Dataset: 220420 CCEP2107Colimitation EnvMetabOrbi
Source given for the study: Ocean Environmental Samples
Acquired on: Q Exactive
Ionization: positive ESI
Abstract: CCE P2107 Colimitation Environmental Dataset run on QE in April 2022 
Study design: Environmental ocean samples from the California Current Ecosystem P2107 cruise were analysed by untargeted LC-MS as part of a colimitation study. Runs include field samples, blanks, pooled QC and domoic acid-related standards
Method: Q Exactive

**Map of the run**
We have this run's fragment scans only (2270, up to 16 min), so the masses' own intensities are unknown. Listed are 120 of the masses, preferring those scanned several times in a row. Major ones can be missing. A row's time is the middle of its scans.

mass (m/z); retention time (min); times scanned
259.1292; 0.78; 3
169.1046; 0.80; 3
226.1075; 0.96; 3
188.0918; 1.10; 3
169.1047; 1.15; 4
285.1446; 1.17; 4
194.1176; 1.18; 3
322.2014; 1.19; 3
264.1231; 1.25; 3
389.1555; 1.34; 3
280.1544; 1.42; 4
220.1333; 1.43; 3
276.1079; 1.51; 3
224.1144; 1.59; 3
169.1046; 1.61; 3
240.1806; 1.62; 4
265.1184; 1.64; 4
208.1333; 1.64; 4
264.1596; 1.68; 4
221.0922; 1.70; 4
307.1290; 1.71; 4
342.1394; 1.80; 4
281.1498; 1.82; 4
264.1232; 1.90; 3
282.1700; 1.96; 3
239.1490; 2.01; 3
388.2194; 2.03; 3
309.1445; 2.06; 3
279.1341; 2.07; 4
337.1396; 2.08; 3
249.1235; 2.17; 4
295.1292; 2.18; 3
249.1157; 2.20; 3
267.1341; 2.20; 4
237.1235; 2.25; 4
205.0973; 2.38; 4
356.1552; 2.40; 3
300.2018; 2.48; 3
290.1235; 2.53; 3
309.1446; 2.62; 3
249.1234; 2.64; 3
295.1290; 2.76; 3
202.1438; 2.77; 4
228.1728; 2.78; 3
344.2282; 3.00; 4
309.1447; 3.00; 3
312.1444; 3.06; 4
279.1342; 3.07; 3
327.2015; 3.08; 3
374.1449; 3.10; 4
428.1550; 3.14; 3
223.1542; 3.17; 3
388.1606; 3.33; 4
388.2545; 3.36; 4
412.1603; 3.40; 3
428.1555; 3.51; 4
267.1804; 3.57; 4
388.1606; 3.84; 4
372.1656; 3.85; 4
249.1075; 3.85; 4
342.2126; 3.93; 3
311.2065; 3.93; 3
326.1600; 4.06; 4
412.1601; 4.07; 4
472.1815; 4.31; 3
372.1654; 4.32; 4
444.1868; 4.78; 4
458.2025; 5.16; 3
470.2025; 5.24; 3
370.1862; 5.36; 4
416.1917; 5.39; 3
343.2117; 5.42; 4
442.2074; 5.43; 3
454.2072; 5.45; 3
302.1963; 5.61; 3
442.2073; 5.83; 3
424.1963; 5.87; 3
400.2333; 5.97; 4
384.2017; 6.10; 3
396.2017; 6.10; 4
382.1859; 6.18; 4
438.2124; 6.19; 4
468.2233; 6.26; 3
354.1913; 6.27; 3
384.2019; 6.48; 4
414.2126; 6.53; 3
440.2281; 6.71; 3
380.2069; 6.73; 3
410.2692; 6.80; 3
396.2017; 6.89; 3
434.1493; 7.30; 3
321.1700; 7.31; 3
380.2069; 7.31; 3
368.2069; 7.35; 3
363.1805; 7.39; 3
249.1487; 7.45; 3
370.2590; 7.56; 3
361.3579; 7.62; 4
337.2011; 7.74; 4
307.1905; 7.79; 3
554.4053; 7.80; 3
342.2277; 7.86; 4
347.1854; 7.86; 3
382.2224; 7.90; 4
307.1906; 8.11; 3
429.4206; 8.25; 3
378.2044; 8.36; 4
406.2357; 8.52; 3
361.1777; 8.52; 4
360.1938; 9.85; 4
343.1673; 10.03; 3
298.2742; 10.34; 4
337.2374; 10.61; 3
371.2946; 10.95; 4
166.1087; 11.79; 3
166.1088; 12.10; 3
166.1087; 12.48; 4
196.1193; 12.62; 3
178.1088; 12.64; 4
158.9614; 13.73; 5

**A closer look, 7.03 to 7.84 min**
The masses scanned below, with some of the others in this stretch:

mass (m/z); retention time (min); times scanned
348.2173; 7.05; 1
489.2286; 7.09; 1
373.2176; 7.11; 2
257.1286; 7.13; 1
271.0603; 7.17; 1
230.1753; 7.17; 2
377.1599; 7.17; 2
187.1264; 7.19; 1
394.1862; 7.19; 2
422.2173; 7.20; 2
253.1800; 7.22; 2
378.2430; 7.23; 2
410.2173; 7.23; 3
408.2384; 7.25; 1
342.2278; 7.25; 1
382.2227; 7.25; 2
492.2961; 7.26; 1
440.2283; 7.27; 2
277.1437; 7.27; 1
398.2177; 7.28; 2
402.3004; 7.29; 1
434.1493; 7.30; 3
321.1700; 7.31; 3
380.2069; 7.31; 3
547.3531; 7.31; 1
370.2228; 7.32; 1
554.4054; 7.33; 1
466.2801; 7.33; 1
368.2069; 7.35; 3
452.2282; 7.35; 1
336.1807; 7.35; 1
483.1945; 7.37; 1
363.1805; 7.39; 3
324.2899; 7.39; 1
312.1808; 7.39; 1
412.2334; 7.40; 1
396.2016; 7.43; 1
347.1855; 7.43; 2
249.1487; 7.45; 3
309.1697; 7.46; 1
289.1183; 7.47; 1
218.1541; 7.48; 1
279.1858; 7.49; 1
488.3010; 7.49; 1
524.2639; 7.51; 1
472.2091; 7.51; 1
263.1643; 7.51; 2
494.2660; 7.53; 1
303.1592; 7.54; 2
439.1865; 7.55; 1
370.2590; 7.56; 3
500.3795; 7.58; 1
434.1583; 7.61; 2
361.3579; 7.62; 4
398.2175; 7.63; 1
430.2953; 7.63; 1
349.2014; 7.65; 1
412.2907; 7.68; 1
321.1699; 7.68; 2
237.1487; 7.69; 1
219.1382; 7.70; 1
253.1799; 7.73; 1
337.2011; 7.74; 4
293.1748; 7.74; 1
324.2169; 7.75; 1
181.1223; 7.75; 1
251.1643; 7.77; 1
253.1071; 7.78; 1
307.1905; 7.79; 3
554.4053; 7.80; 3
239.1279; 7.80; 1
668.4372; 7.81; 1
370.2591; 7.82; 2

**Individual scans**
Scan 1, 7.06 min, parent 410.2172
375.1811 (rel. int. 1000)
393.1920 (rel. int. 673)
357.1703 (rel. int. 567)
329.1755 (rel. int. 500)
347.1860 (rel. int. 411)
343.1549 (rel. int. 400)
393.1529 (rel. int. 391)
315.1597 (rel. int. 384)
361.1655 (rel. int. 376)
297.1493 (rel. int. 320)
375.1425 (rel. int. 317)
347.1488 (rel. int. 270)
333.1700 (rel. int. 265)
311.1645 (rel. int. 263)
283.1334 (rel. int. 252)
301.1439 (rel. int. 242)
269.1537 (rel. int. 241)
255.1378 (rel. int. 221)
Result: Likely formula C21H28O7 ([M+NH4]+, ion C21H32NO7+).
Peaks: 393.1920 C21H29O7+ (loss of NH3); 375.1811 C21H27O6+ (loss of H2O + NH3); 361.1655 C20H25O6+; 357.1703 C21H25O5+ (loss of 2 H2O + NH3); 347.1860 C20H27O5+ (loss of CH5NO2); 347.1488 C19H23O6+; 343.1549 C20H23O5+; 333.1700 C19H25O5+ (loss of C2H7NO2); 329.1755 C20H25O4+; 315.1597 C19H23O4+; 311.1645 C20H23O3+; 301.1439 C18H21O4+; 297.1493 C19H21O3+; 283.1334 C18H19O3+; 269.1537 C18H21O2+

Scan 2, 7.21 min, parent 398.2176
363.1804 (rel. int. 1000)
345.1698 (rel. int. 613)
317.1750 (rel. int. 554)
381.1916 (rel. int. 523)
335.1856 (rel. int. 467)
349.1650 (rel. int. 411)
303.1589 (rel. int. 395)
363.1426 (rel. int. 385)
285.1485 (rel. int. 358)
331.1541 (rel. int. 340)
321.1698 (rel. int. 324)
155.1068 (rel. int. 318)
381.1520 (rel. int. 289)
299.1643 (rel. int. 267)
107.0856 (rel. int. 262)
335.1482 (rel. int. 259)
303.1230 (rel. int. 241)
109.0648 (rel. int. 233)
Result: Likely formula C20H28O7 ([M+NH4]+, ion C20H32NO7+).
Peaks: 381.1916 C20H29O7+ (loss of NH3); 363.1804 C20H27O6+ (loss of H2O + NH3); 349.1650 C19H25O6+; 345.1698 C20H25O5+ (loss of 2 H2O + NH3); 335.1856 C19H27O5+ (loss of CH5NO2); 335.1482 C18H23O6+; 331.1541 C19H23O5+; 321.1698 C18H25O5+ (loss of C2H7NO2); 317.1750 C19H25O4+; 303.1589 C18H23O4+; 303.1230 C17H19O5+; 299.1643 C19H23O3+; 285.1485 C18H21O3+; 155.1068 C9H15O2+; 109.0648 C7H9O+; 107.0856 C8H11+

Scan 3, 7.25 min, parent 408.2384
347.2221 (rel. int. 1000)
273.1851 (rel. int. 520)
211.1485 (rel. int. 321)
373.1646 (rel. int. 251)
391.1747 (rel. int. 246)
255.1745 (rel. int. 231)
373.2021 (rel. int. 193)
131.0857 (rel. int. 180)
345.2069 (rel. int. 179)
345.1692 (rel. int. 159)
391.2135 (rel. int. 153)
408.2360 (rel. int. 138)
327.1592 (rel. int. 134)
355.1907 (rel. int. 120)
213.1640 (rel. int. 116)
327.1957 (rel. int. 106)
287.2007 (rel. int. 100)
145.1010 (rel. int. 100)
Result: Likely formula C22H30O6 ([M+NH4]+, ion C22H34NO6+).
Peaks: 408.2360 C22H34NO6+ (precursor); 373.2021 C22H29O5+ (loss of H2O + NH3); 355.1907 C22H27O4+ (loss of 2 H2O + NH3); 347.2221 C21H31O4+ (loss of CH3NO2); 345.2069 C21H29O4+ (loss of CH5NO2); 345.1692 C20H25O5+; 327.1957 C21H27O3+; 327.1592 C20H23O4+; 287.2007 C19H27O2+; 273.1851 C18H25O2+; 255.1745 C18H23O+; 213.1640 C16H21+; 211.1485 C16H19+; 131.0857 C10H11+

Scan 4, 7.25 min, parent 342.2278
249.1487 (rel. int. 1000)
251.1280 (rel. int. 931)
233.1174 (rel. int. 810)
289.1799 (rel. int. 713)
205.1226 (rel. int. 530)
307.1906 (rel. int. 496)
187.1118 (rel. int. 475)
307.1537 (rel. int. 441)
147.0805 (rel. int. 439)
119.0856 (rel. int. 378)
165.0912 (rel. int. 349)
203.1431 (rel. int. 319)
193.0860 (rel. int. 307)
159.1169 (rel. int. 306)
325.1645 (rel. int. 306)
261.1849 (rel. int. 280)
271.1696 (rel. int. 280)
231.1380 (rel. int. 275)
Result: Likely formula C18H28O5 ([M+NH4]+, ion C18H32NO5+).
Peaks: 307.1906 C18H27O4+ (loss of H2O + NH3); 289.1799 C18H25O3+ (loss of 2 H2O + NH3); 271.1696 C18H23O2+; 261.1849 C17H25O2+; 249.1487 C15H21O3+; 231.1380 C15H19O2+; 187.1118 C13H15O+; 165.0912 C10H13O2+; 159.1169 C12H15+; 147.0805 C10H11O+; 119.0856 C9H11+

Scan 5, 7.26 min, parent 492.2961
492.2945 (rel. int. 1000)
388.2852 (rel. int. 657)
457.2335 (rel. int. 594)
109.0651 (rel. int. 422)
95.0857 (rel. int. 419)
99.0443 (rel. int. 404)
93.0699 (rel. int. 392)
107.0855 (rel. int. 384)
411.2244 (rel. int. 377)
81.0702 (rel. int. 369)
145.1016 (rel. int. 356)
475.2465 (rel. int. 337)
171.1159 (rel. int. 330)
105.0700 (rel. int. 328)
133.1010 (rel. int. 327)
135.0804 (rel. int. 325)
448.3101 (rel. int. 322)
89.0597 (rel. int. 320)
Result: The ion is C27H42NO7+.
Peaks: 492.2945 C27H42NO7+ (precursor); 411.2244 C21H33NO7+•; 388.2852 C24H38NO3+; 135.0804 C9H11O+; 109.0651 C7H9O+; 107.0855 C8H11+; 105.0700 C8H9+; 99.0443 C5H7O2+; 95.0857 C7H11+; 93.0699 C7H9+; 81.0702 C6H9+

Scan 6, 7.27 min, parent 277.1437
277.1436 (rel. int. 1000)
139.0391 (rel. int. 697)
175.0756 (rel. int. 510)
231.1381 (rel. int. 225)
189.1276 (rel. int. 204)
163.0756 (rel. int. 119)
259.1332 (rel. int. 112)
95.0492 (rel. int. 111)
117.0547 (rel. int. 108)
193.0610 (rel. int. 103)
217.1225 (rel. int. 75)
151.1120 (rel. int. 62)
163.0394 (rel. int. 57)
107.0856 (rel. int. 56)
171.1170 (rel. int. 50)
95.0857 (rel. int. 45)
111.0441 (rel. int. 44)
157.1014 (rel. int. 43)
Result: The ion is C16H21O4+.
Peaks: 277.1436 C16H21O4+ (precursor); 259.1332 C16H19O3+ (loss of H2O); 231.1381 C15H19O2+ (loss of CH2O2); 217.1225 C14H17O2+ (loss of C2H4O2); 189.1276 C13H17O+ (loss of C3H4O3); 175.0756 C11H11O2+; 171.1170 C13H15+; 163.0756 C10H11O2+; 163.0394 C9H7O3+; 157.1014 C12H13+; 151.1120 C10H15O+; 139.0391 C7H7O3+; 117.0547 C5H9O3+; 111.0441 C6H7O2+; 107.0856 C8H11+; 95.0857 C7H11+; 95.0492 C6H7O+

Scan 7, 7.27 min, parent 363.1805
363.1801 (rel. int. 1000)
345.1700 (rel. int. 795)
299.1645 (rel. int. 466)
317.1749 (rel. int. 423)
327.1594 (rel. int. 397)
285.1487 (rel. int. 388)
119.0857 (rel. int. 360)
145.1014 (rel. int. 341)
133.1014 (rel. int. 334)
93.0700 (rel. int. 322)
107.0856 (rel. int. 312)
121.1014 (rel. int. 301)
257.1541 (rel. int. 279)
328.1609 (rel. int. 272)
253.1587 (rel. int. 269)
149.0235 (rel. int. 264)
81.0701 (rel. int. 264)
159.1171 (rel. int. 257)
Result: The ion is C20H27O6+.
Peaks: 363.1801 C20H27O6+ (precursor); 345.1700 C20H25O5+ (loss of H2O); 327.1594 C20H23O4+ (loss of 2 H2O); 317.1749 C19H25O4+ (loss of CH2O2); 299.1645 C19H23O3+ (loss of CH2O2 + H2O); 285.1487 C18H21O3+ (loss of C2H6O3); 257.1541 C17H21O2+; 253.1587 C18H21O+; 159.1171 C12H15+; 149.0235 C8H5O3+; 119.0857 C9H11+; 107.0856 C8H11+; 93.0700 C7H9+; 81.0701 C6H9+

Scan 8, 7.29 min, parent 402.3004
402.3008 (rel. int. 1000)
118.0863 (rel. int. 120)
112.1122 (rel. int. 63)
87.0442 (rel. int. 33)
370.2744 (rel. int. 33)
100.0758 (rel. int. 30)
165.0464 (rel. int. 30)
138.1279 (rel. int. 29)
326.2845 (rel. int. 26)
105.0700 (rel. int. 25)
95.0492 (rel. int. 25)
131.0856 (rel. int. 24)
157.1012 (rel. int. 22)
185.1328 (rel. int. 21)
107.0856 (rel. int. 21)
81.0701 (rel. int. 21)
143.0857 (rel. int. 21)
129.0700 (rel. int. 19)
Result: The ion is C25H40NO3+.
Peaks: 402.3008 C25H40NO3+ (precursor); 370.2744 C24H36NO2+ (loss of CH4O); 326.2845 C23H36N+ (loss of C2H4O3); 185.1328 C14H17+; 157.1012 C12H13+; 143.0857 C11H11+; 138.1279 C9H16N+; 131.0856 C10H11+; 129.0700 C10H9+; 118.0863 C5H12NO2+; 112.1122 C7H14N+; 107.0856 C8H11+; 105.0700 C8H9+; 100.0758 C5H10NO+; 95.0492 C6H7O+; 87.0442 C4H7O2+; 81.0701 C6H9+

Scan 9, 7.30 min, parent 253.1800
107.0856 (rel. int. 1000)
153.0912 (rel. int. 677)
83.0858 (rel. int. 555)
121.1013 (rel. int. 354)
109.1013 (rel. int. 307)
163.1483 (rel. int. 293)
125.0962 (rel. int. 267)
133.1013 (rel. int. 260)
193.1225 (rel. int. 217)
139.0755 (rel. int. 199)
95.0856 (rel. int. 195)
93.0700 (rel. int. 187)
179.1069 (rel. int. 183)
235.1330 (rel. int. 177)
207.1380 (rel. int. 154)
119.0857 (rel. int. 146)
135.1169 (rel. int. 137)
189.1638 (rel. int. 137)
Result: The ion is C15H25O3+.
Peaks: 207.1380 C13H19O2+ (loss of C2H6O); 193.1225 C12H17O2+ (loss of C3H8O); 189.1638 C14H21+ (loss of CH2O2 + H2O); 179.1069 C11H15O2+ (loss of C4H10O); 163.1483 C12H19+ (loss of C3H6O3); 153.0912 C9H13O2+; 139.0755 C8H11O2+; 135.1169 C10H15+; 125.0962 C8H13O+; 119.0857 C9H11+; 109.1013 C8H13+; 107.0856 C8H11+; 95.0856 C7H11+; 93.0700 C7H9+; 83.0858 C6H11+

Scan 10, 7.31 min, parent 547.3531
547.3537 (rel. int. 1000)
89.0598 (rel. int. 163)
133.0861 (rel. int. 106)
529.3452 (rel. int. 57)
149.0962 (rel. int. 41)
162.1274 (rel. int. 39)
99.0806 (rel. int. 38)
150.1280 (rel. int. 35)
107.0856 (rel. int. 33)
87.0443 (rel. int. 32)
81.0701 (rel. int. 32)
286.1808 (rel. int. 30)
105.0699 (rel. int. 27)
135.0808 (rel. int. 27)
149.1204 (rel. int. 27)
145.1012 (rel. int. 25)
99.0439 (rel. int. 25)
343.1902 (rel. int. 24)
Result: By mass alone: 162.1274 C11H16N+, 150.1280 C10H16N+, 149.0962 C10H13O+, 135.0808 C9H11O+, 107.0856 C8H11+, 105.0699 C8H9+, 99.0806 C6H11O+, 99.0439 C5H7O2+, 89.0598 C4H9O2+, 87.0443 C4H7O2+, 81.0701 C6H9+. Commonly read as 89.0598 (polyethylene glycol unit), though other structures fit.

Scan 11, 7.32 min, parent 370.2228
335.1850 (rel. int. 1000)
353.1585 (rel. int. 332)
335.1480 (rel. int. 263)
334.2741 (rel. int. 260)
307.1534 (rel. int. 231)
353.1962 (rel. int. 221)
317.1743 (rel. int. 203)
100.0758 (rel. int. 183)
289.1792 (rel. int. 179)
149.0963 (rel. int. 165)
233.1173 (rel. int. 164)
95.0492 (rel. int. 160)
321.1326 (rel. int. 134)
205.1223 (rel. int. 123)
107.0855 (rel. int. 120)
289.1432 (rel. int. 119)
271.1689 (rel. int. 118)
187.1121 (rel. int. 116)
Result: Likely formula C19H28O6 ([M+NH4]+, ion C19H32NO6+).
Peaks: 353.1962 C19H29O6+ (loss of NH3); 335.1850 C19H27O5+ (loss of H2O + NH3); 317.1743 C19H25O4+ (loss of 2 H2O + NH3); 307.1534 C17H23O5+; 289.1792 C18H25O3+; 289.1432 C17H21O4+; 271.1689 C18H23O2+; 205.1223 C13H17O2+; 187.1121 C13H15O+; 149.0963 C10H13O+; 107.0855 C8H11+; 95.0492 C6H7O+

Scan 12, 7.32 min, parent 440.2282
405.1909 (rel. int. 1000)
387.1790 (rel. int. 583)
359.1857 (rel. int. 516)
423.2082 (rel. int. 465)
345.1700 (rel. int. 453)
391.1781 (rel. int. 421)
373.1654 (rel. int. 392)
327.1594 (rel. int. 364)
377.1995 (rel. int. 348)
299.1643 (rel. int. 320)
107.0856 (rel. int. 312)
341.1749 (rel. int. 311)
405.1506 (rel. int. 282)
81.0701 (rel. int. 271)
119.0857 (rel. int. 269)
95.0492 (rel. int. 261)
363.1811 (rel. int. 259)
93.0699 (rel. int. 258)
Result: Likely formula C22H30O8 ([M+NH4]+, ion C22H34NO8+).
Peaks: 405.1909 C22H29O7+ (loss of H2O + NH3); 373.1654 C21H25O6+; 363.1811 C20H27O6+ (loss of C2H7NO2); 359.1857 C21H27O5+; 345.1700 C20H25O5+; 341.1749 C21H25O4+; 327.1594 C20H23O4+; 299.1643 C19H23O3+; 119.0857 C9H11+; 107.0856 C8H11+; 95.0492 C6H7O+; 93.0699 C7H9+; 81.0701 C6H9+

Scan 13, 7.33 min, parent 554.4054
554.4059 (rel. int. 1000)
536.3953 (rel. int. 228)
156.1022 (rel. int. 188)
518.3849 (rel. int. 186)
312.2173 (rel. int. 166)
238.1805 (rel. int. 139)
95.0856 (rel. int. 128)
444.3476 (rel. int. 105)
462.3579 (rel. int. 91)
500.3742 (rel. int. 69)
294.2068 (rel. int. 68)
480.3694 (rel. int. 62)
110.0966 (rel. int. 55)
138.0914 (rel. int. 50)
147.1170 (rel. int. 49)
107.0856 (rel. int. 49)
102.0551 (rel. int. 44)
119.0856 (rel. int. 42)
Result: Likely formula C31H55NO7 ([M+H]+, ion C31H56NO7+).
Peaks: 554.4059 C31H56NO7+ (precursor); 536.3953 C31H54NO6+ (loss of H2O); 518.3849 C31H52NO5+ (loss of 2 H2O); 500.3742 C31H50NO4+ (loss of 3 H2O); 480.3694 C28H50NO5+ (loss of C3H6O2); 462.3579 C28H48NO4+ (loss of C3H8O3); 444.3476 C28H46NO3+; 312.2173 C17H30NO4+; 294.2068 C17H28NO3+; 238.1805 C14H24NO2+; 156.1022 C8H14NO2+; 147.1170 C11H15+; 138.0914 C8H12NO+; 119.0856 C9H11+; 110.0966 C7H12N+; 107.0856 C8H11+; 102.0551 C4H8NO2+; 95.0856 C7H11+

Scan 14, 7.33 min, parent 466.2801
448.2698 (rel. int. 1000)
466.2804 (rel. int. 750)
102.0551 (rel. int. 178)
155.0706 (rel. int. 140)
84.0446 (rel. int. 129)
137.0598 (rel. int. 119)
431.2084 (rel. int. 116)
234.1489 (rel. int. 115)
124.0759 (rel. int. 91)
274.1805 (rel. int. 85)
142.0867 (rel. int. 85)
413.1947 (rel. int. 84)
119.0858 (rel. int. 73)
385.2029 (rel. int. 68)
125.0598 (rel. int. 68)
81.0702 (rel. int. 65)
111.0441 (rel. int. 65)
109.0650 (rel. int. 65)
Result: The ion is C25H40NO7+.
Peaks: 466.2804 C25H40NO7+ (precursor); 448.2698 C25H38NO6+ (loss of H2O); 274.1805 C17H24NO2+; 234.1489 C14H20NO2+; 155.0706 C8H11O3+; 142.0867 C7H12NO2+; 137.0598 C8H9O2+; 125.0598 C7H9O2+; 124.0759 C7H10NO+; 119.0858 C9H11+; 111.0441 C6H7O2+; 109.0650 C7H9O+; 102.0551 C4H8NO2+; 84.0446 C4H6NO+; 81.0702 C6H9+

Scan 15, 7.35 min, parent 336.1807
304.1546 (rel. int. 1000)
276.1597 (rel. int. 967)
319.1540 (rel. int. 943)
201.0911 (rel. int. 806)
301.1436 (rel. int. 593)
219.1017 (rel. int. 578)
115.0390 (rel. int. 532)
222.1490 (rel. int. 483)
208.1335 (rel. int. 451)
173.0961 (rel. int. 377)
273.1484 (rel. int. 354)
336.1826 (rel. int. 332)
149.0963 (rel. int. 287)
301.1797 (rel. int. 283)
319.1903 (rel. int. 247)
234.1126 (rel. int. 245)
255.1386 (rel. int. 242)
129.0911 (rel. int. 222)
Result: The ion is C18H26NO5+.
Peaks: 336.1826 C18H26NO5+ (precursor); 319.1540 C18H23O5+ (loss of NH3); 304.1546 C17H22NO4+ (loss of CH4O); 301.1436 C18H21O4+ (loss of H2O + NH3); 276.1597 C16H22NO3+ (loss of C2H4O2); 273.1484 C17H21O3+ (loss of CH5NO2); 255.1386 C17H19O2+; 234.1126 C13H16NO3+; 222.1490 C13H20NO2+; 219.1017 C13H15O3+; 208.1335 C12H18NO2+; 201.0911 C13H13O2+; 173.0961 C12H13O+; 149.0963 C10H13O+; 129.0911 C7H13O2+; 115.0390 C5H7O3+

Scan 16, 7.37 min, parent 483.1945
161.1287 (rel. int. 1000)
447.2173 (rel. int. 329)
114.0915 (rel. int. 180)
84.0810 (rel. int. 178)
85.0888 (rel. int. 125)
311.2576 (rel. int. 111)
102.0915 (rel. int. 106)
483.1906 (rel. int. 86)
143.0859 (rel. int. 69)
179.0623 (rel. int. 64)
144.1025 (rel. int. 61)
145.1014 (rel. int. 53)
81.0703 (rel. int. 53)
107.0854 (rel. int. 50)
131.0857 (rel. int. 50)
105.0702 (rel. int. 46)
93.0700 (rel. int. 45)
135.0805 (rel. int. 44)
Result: Precursor loses HCl to 447.2173. By mass alone: 161.1287 C7H17N2O2+, 144.1025 C7H14NO2+, 143.0859 C11H11+, 114.0915 C6H12NO+, 107.0854 C8H11+, 102.0915 C5H12NO+, 84.0810 C5H10N+, 81.0703 C6H9+. Commonly read as 84.0810 (lysine or pipecolate immonium), though other structures fit.

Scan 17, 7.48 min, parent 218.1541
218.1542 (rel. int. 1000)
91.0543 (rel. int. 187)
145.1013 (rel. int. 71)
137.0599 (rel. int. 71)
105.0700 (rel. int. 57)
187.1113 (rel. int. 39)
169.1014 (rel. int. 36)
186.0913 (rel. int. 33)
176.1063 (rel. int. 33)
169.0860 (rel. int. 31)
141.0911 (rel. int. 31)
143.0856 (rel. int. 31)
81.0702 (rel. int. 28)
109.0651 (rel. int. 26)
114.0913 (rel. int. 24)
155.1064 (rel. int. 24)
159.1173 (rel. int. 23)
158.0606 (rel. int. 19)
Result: The ion is C14H20NO+.
Peaks: 218.1542 C14H20NO+ (precursor); 187.1113 C13H15O+ (loss of CH5N); 176.1063 C11H14NO+ (loss of C3H6); 169.1014 C13H13+; 159.1173 C12H15+ (loss of C2H5NO); 143.0856 C11H11+ (loss of C3H9NO); 114.0913 C6H12NO+; 109.0651 C7H9O+; 105.0700 C8H9+; 91.0543 C7H7+; 81.0702 C6H9+

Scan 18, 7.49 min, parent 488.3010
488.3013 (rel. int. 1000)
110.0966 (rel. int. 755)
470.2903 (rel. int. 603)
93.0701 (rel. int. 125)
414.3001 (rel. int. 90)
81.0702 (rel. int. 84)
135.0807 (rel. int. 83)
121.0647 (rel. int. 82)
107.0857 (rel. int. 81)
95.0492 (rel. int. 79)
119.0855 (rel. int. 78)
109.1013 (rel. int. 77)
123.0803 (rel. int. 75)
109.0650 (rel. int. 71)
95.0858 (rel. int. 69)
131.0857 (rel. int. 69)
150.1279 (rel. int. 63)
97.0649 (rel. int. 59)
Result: The ion is C28H42NO6+.
Peaks: 488.3013 C28H42NO6+ (precursor); 470.2903 C28H40NO5+ (loss of H2O); 414.3001 C26H40NO3+ (loss of C2H2O3); 150.1279 C10H16N+; 135.0807 C9H11O+; 131.0857 C10H11+; 123.0803 C8H11O+; 121.0647 C8H9O+; 119.0855 C9H11+; 110.0966 C7H12N+; 109.1013 C8H13+; 109.0650 C7H9O+; 107.0857 C8H11+; 97.0649 C6H9O+; 95.0858 C7H11+; 95.0492 C6H7O+; 93.0701 C7H9+; 81.0702 C6H9+

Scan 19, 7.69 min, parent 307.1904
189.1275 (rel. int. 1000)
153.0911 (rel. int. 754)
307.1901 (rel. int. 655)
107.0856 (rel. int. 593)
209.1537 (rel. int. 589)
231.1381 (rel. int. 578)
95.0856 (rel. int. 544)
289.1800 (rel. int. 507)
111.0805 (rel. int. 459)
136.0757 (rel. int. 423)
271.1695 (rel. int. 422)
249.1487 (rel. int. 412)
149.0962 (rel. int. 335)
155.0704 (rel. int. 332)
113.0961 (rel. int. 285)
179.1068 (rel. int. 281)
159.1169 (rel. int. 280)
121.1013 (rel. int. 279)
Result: Tentative composition C18H27O4+.
Peaks: 307.1901 C18H27O4+ (precursor); 289.1800 C18H25O3+ (loss of H2O); 271.1695 C18H23O2+ (loss of 2 H2O); 249.1487 C15H21O3+ (loss of C3H6O); 231.1381 C15H19O2+ (loss of C3H8O2); 209.1537 C13H21O2+ (loss of C5H6O2); 189.1275 C13H17O+; 179.1068 C11H15O2+; 159.1169 C12H15+; 155.0704 C8H11O3+; 153.0911 C9H13O2+; 149.0962 C10H13O+; 113.0961 C7H13O+; 111.0805 C7H11O+; 107.0856 C8H11+; 95.0856 C7H11+

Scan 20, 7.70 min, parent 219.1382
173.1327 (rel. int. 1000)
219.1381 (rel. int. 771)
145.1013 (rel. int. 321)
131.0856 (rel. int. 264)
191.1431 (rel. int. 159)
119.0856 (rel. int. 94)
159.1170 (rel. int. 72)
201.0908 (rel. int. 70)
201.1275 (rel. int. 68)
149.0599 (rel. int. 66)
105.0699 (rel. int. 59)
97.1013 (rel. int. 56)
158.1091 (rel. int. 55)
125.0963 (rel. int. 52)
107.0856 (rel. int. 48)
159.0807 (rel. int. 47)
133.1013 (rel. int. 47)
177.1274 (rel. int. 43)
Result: The ion is C14H19O2+.
Peaks: 219.1381 C14H19O2+ (precursor); 201.1275 C14H17O+ (loss of H2O); 191.1431 C13H19O+ (loss of CO); 177.1274 C12H17O+ (loss of C2H2O); 173.1327 C13H17+ (loss of CH2O2); 159.1170 C12H15+ (loss of C2H4O2); 159.0807 C11H11O+ (loss of C3H8O); 149.0599 C9H9O2+ (loss of C5H10); 131.0856 C10H11+ (loss of C4H8O2); 125.0963 C8H13O+ (loss of C6H6O); 119.0856 C9H11+; 107.0856 C8H11+; 105.0699 C8H9+; 97.1013 C7H13+

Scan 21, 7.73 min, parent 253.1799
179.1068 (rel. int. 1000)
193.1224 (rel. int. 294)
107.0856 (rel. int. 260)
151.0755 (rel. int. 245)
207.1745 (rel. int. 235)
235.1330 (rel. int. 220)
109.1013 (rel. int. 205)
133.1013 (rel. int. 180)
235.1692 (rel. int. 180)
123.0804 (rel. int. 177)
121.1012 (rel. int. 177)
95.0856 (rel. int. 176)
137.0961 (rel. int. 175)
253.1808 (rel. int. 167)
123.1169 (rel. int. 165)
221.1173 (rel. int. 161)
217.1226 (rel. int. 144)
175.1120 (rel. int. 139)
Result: Likely formula C15H24O3 ([M+H]+, ion C15H25O3+).
Peaks: 253.1808 C15H25O3+ (precursor); 235.1692 C15H23O2+ (loss of H2O); 207.1745 C14H23O+ (loss of CH2O2); 193.1224 C12H17O2+ (loss of C3H8O); 179.1068 C11H15O2+ (loss of C4H10O); 175.1120 C12H15O+; 151.0755 C9H11O2+; 137.0961 C9H13O+; 123.1169 C9H15+; 123.0804 C8H11O+; 109.1013 C8H13+; 107.0856 C8H11+; 95.0856 C7H11+

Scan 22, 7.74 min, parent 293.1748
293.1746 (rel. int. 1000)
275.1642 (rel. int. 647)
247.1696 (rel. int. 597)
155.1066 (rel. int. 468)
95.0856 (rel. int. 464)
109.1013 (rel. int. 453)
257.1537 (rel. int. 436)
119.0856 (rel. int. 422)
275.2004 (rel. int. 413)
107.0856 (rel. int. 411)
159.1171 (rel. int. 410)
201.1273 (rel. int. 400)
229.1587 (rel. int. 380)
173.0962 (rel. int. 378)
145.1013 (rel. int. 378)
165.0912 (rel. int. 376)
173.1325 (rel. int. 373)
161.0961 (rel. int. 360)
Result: The ion is C17H25O4+.
Peaks: 293.1746 C17H25O4+ (precursor); 275.1642 C17H23O3+ (loss of H2O); 257.1537 C17H21O2+ (loss of 2 H2O); 247.1696 C16H23O2+ (loss of CH2O2); 229.1587 C16H21O+ (loss of CH2O2 + H2O); 201.1273 C14H17O+ (loss of C3H8O3); 173.1325 C13H17+; 173.0962 C12H13O+; 165.0912 C10H13O2+; 161.0961 C11H13O+; 159.1171 C12H15+; 155.1066 C9H15O2+; 119.0856 C9H11+; 109.1013 C8H13+; 107.0856 C8H11+; 95.0856 C7H11+

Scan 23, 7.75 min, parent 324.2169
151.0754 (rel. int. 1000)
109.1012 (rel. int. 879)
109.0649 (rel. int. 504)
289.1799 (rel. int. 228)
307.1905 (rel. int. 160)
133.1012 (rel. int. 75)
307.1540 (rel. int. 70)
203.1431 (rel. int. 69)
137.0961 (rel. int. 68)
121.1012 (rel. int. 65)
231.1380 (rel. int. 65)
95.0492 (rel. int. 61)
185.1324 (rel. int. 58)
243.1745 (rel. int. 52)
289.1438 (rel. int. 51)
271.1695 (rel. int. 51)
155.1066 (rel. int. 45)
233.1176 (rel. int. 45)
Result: Likely formula C18H26O4 ([M+NH4]+, ion C18H30NO4+).
Peaks: 307.1905 C18H27O4+ (loss of NH3); 289.1799 C18H25O3+ (loss of H2O + NH3); 271.1695 C18H23O2+ (loss of 2 H2O + NH3); 243.1745 C17H23O+; 231.1380 C15H19O2+; 203.1431 C14H19O+; 155.1066 C9H15O2+; 151.0754 C9H11O2+; 137.0961 C9H13O+; 109.1012 C8H13+; 109.0649 C7H9O+; 95.0492 C6H7O+

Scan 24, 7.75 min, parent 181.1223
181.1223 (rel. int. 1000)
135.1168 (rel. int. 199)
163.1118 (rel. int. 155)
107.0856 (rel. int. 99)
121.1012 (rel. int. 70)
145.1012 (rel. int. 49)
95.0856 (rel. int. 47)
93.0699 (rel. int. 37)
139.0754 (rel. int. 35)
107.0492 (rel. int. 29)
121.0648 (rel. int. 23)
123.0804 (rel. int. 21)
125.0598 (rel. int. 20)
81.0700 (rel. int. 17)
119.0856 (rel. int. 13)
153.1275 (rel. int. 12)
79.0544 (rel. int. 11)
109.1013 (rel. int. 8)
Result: Neutral formula C11H16O2 ([M+H]+); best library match Dihydroactinidiolide, SMILES CC1(C)CCCC2(C)OC(=O)C=C12. Class: Benzofurans.
Peaks: 181.1223 C11H17O2+ (precursor); 163.1118 C11H15O+ (loss of H2O); 153.1275 C10H17O+ (loss of CO); 139.0754 C8H11O2+ (loss of C3H6); 135.1168 C10H15+ (loss of CH2O2); 125.0598 C7H9O2+ (loss of C4H8); 123.0804 C8H11O+ (loss of C3H6O); 121.0648 C8H9O+ (loss of C3H8O); 119.0856 C9H11+ (loss of C2H6O2); 109.1013 C8H13+ (loss of C3H4O2); 107.0856 C8H11+ (loss of C3H6O2); 107.0492 C7H7O+ (loss of C4H10O); 95.0856 C7H11+ (loss of C4H6O2); 93.0699 C7H9+ (loss of C4H8O2); 81.0700 C6H9+; 79.0544 C6H7+

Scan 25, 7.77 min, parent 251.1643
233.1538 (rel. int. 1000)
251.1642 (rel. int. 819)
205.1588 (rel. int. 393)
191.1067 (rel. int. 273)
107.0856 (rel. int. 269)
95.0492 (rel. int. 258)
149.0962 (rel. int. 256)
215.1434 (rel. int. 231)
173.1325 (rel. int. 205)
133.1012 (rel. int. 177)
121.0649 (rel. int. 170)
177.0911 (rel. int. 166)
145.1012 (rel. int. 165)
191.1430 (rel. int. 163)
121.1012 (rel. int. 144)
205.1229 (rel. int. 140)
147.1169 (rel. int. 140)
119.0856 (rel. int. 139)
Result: Likely formula C15H22O3 ([M+H]+, ion C15H23O3+).
Peaks: 251.1642 C15H23O3+ (precursor); 233.1538 C15H21O2+ (loss of H2O); 215.1434 C15H19O+ (loss of 2 H2O); 205.1588 C14H21O+ (loss of CH2O2); 205.1229 C13H17O2+ (loss of C2H6O); 191.1430 C13H19O+ (loss of C2H4O2); 191.1067 C12H15O2+ (loss of C3H8O); 177.0911 C11H13O2+ (loss of C4H10O); 173.1325 C13H17+ (loss of C2H6O3); 149.0962 C10H13O+; 147.1169 C11H15+; 121.0649 C8H9O+; 119.0856 C9H11+; 107.0856 C8H11+; 95.0492 C6H7O+

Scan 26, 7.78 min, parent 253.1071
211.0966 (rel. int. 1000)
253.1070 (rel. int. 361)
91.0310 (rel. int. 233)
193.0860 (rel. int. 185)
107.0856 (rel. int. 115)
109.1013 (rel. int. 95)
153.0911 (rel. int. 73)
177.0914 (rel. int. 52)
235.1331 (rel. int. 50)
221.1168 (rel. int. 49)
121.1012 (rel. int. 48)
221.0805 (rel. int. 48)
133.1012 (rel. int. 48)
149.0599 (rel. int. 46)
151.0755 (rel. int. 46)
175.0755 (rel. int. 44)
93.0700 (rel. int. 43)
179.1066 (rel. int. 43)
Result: The ion is C13H17O5+.
Peaks: 253.1070 C13H17O5+ (precursor); 221.0805 C12H13O4+ (loss of CH4O); 211.0966 C11H15O4+ (loss of C2H2O); 193.0860 C11H13O3+ (loss of C2H4O2); 179.1066 C11H15O2+ (loss of C2H2O3); 177.0914 C11H13O2+ (loss of C2H4O3); 175.0755 C11H11O2+ (loss of C2H6O3); 153.0911 C9H13O2+; 151.0755 C9H11O2+; 149.0599 C9H9O2+; 109.1013 C8H13+; 107.0856 C8H11+; 93.0700 C7H9+

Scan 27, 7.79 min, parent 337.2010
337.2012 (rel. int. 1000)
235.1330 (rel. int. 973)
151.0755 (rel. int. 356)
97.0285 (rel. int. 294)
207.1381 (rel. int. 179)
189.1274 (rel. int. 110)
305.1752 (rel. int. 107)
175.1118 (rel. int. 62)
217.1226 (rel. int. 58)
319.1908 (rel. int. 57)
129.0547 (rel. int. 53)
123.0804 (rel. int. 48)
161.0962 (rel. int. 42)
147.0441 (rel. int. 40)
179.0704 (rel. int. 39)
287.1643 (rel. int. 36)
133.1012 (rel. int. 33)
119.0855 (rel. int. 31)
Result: Likely formula C19H28O5 ([M+H]+, ion C19H29O5+).
Peaks: 337.2012 C19H29O5+ (precursor); 319.1908 C19H27O4+ (loss of H2O); 305.1752 C18H25O4+ (loss of CH4O); 235.1330 C14H19O3+; 217.1226 C14H17O2+; 207.1381 C13H19O2+; 189.1274 C13H17O+; 175.1118 C12H15O+; 161.0962 C11H13O+; 151.0755 C9H11O2+; 147.0441 C9H7O2+; 129.0547 C6H9O3+; 123.0804 C8H11O+; 97.0285 C5H5O2+

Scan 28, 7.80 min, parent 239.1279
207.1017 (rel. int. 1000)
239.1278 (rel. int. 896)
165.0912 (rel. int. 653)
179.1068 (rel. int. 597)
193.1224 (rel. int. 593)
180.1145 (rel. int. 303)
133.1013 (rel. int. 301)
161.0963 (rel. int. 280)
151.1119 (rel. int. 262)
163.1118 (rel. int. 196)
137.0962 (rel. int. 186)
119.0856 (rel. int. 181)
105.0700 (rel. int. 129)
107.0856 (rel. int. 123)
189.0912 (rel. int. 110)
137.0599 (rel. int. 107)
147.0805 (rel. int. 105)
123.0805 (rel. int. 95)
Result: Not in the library, but it fragments like Methyl jasmonate (CCC=CCC1C(=O)CCC1CC(=O)OC) offset by +13.9793 = +O -H2. Ion C13H19O4+, neutral C13H18O4. The link is tentative.
Peaks: 239.1278 C13H19O4+ (precursor); 207.1017 C12H15O3+ (loss of CH4O); 193.1224 C12H17O2+ (loss of CH2O2); 189.0912 C12H13O2+; 179.1068 C11H15O2+ (loss of C2H4O2); 165.0912 C10H13O2+ (loss of C3H6O2); 163.1118 C11H15O+ (loss of C2H4O3); 161.0963 C11H13O+ (loss of C2H6O3); 151.1119 C10H15O+ (loss of C3H4O3); 147.0805 C10H11O+ (loss of C3H8O3); 137.0962 C9H13O+; 137.0599 C8H9O2+; 123.0805 C8H11O+; 119.0856 C9H11+; 107.0856 C8H11+; 105.0700 C8H9+

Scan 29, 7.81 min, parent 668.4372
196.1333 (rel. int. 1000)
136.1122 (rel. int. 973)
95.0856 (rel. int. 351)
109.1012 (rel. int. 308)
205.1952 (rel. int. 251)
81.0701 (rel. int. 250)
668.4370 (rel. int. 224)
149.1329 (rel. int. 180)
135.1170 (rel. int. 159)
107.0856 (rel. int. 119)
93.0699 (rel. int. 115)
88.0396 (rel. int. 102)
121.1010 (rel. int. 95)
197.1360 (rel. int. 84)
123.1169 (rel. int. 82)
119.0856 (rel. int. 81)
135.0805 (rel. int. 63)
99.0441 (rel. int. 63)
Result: The ion is C36H62NO10+.
Peaks: 668.4370 C36H62NO10+ (precursor); 205.1952 C15H25+; 196.1333 C11H18NO2+; 149.1329 C11H17+; 136.1122 C9H14N+; 135.1170 C10H15+; 135.0805 C9H11O+; 123.1169 C9H15+; 119.0856 C9H11+; 109.1012 C8H13+; 107.0856 C8H11+; 99.0441 C5H7O2+; 95.0856 C7H11+; 93.0699 C7H9+; 88.0396 C3H6NO2+; 81.0701 C6H9+

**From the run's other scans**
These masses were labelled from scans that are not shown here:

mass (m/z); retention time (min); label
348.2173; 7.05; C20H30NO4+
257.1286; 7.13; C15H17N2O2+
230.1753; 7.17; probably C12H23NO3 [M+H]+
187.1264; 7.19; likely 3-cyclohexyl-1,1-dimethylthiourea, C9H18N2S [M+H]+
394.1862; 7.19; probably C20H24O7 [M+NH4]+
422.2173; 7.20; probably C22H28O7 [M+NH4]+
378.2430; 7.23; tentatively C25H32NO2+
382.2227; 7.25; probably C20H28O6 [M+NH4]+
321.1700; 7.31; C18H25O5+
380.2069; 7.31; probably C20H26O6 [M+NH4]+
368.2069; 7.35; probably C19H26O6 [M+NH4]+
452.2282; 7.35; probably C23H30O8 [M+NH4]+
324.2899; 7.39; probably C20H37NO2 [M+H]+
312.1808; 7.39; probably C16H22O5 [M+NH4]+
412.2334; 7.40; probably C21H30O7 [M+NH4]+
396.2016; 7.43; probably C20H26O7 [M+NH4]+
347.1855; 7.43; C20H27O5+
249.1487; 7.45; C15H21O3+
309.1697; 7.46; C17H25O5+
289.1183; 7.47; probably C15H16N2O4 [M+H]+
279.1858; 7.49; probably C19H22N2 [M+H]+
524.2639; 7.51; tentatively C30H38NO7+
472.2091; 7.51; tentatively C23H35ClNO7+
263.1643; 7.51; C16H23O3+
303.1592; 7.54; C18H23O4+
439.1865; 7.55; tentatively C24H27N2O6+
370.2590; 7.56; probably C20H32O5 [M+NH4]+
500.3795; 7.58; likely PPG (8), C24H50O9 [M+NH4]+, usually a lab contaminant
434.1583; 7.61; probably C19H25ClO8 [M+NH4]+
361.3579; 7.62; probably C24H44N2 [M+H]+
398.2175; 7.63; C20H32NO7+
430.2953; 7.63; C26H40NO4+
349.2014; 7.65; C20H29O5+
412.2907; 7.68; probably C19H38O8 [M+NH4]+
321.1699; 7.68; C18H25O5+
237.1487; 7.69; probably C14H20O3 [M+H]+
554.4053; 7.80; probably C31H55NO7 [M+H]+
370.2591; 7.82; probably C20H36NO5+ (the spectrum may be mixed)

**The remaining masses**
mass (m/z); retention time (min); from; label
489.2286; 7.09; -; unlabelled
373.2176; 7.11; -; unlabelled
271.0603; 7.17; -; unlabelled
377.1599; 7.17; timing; probably [M+H]+ of the molecule that gives 394.1862 (C20H24O7)
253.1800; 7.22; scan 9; C15H25O3+
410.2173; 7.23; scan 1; probably C21H28O7 [M+NH4]+
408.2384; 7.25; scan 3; probably C22H30O6 [M+NH4]+
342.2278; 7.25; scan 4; probably C18H28O5 [M+NH4]+
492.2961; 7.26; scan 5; C27H42NO7+
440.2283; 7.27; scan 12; probably C22H30O8 [M+NH4]+
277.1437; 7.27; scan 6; C16H21O4+
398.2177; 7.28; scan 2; probably C20H28O7 [M+NH4]+
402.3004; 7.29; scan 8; C25H40NO3+
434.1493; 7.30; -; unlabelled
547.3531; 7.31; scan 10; unlabelled
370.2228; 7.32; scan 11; probably C19H28O6 [M+NH4]+
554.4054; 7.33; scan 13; probably C31H55NO7 [M+H]+
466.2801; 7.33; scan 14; C25H40NO7+
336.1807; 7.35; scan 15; C18H26NO5+
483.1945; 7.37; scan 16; unlabelled
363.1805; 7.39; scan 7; C20H27O6+
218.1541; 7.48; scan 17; C14H20NO+
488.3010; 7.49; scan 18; C28H42NO6+
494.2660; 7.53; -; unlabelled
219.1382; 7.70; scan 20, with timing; probably [M+H-H2O]+ of the molecule that gives 237.1487 (C14H20O3)
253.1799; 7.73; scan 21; probably C15H24O3 [M+H]+
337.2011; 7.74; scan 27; probably C19H28O5 [M+H]+
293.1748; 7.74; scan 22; C17H25O4+
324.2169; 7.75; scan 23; probably C18H26O4 [M+NH4]+
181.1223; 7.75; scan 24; putatively Dihydroactinidiolide, C11H16O2 [M+H]+
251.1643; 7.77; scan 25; probably C15H22O3 [M+H]+
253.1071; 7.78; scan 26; C13H17O5+
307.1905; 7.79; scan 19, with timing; probably [M+H]+ of the molecule that gives 324.2169 (C18H26O4)
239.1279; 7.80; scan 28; C13H19O4+
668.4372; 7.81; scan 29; C36H62NO10+

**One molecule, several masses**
- At 7.19 min, 2 masses probably come from one molecule, C20H24O7: 394.1862 [M+NH4]+ and 377.1599 [M+H]+.
- At 7.69 min, 2 masses probably come from one molecule, C14H20O3: 237.1487 [M+H]+ and 219.1382 [M+H-H2O]+.
- At 7.75 min, 2 masses probably come from one molecule, C18H26O4: 324.2169 [M+NH4]+ and 307.1905 [M+H]+.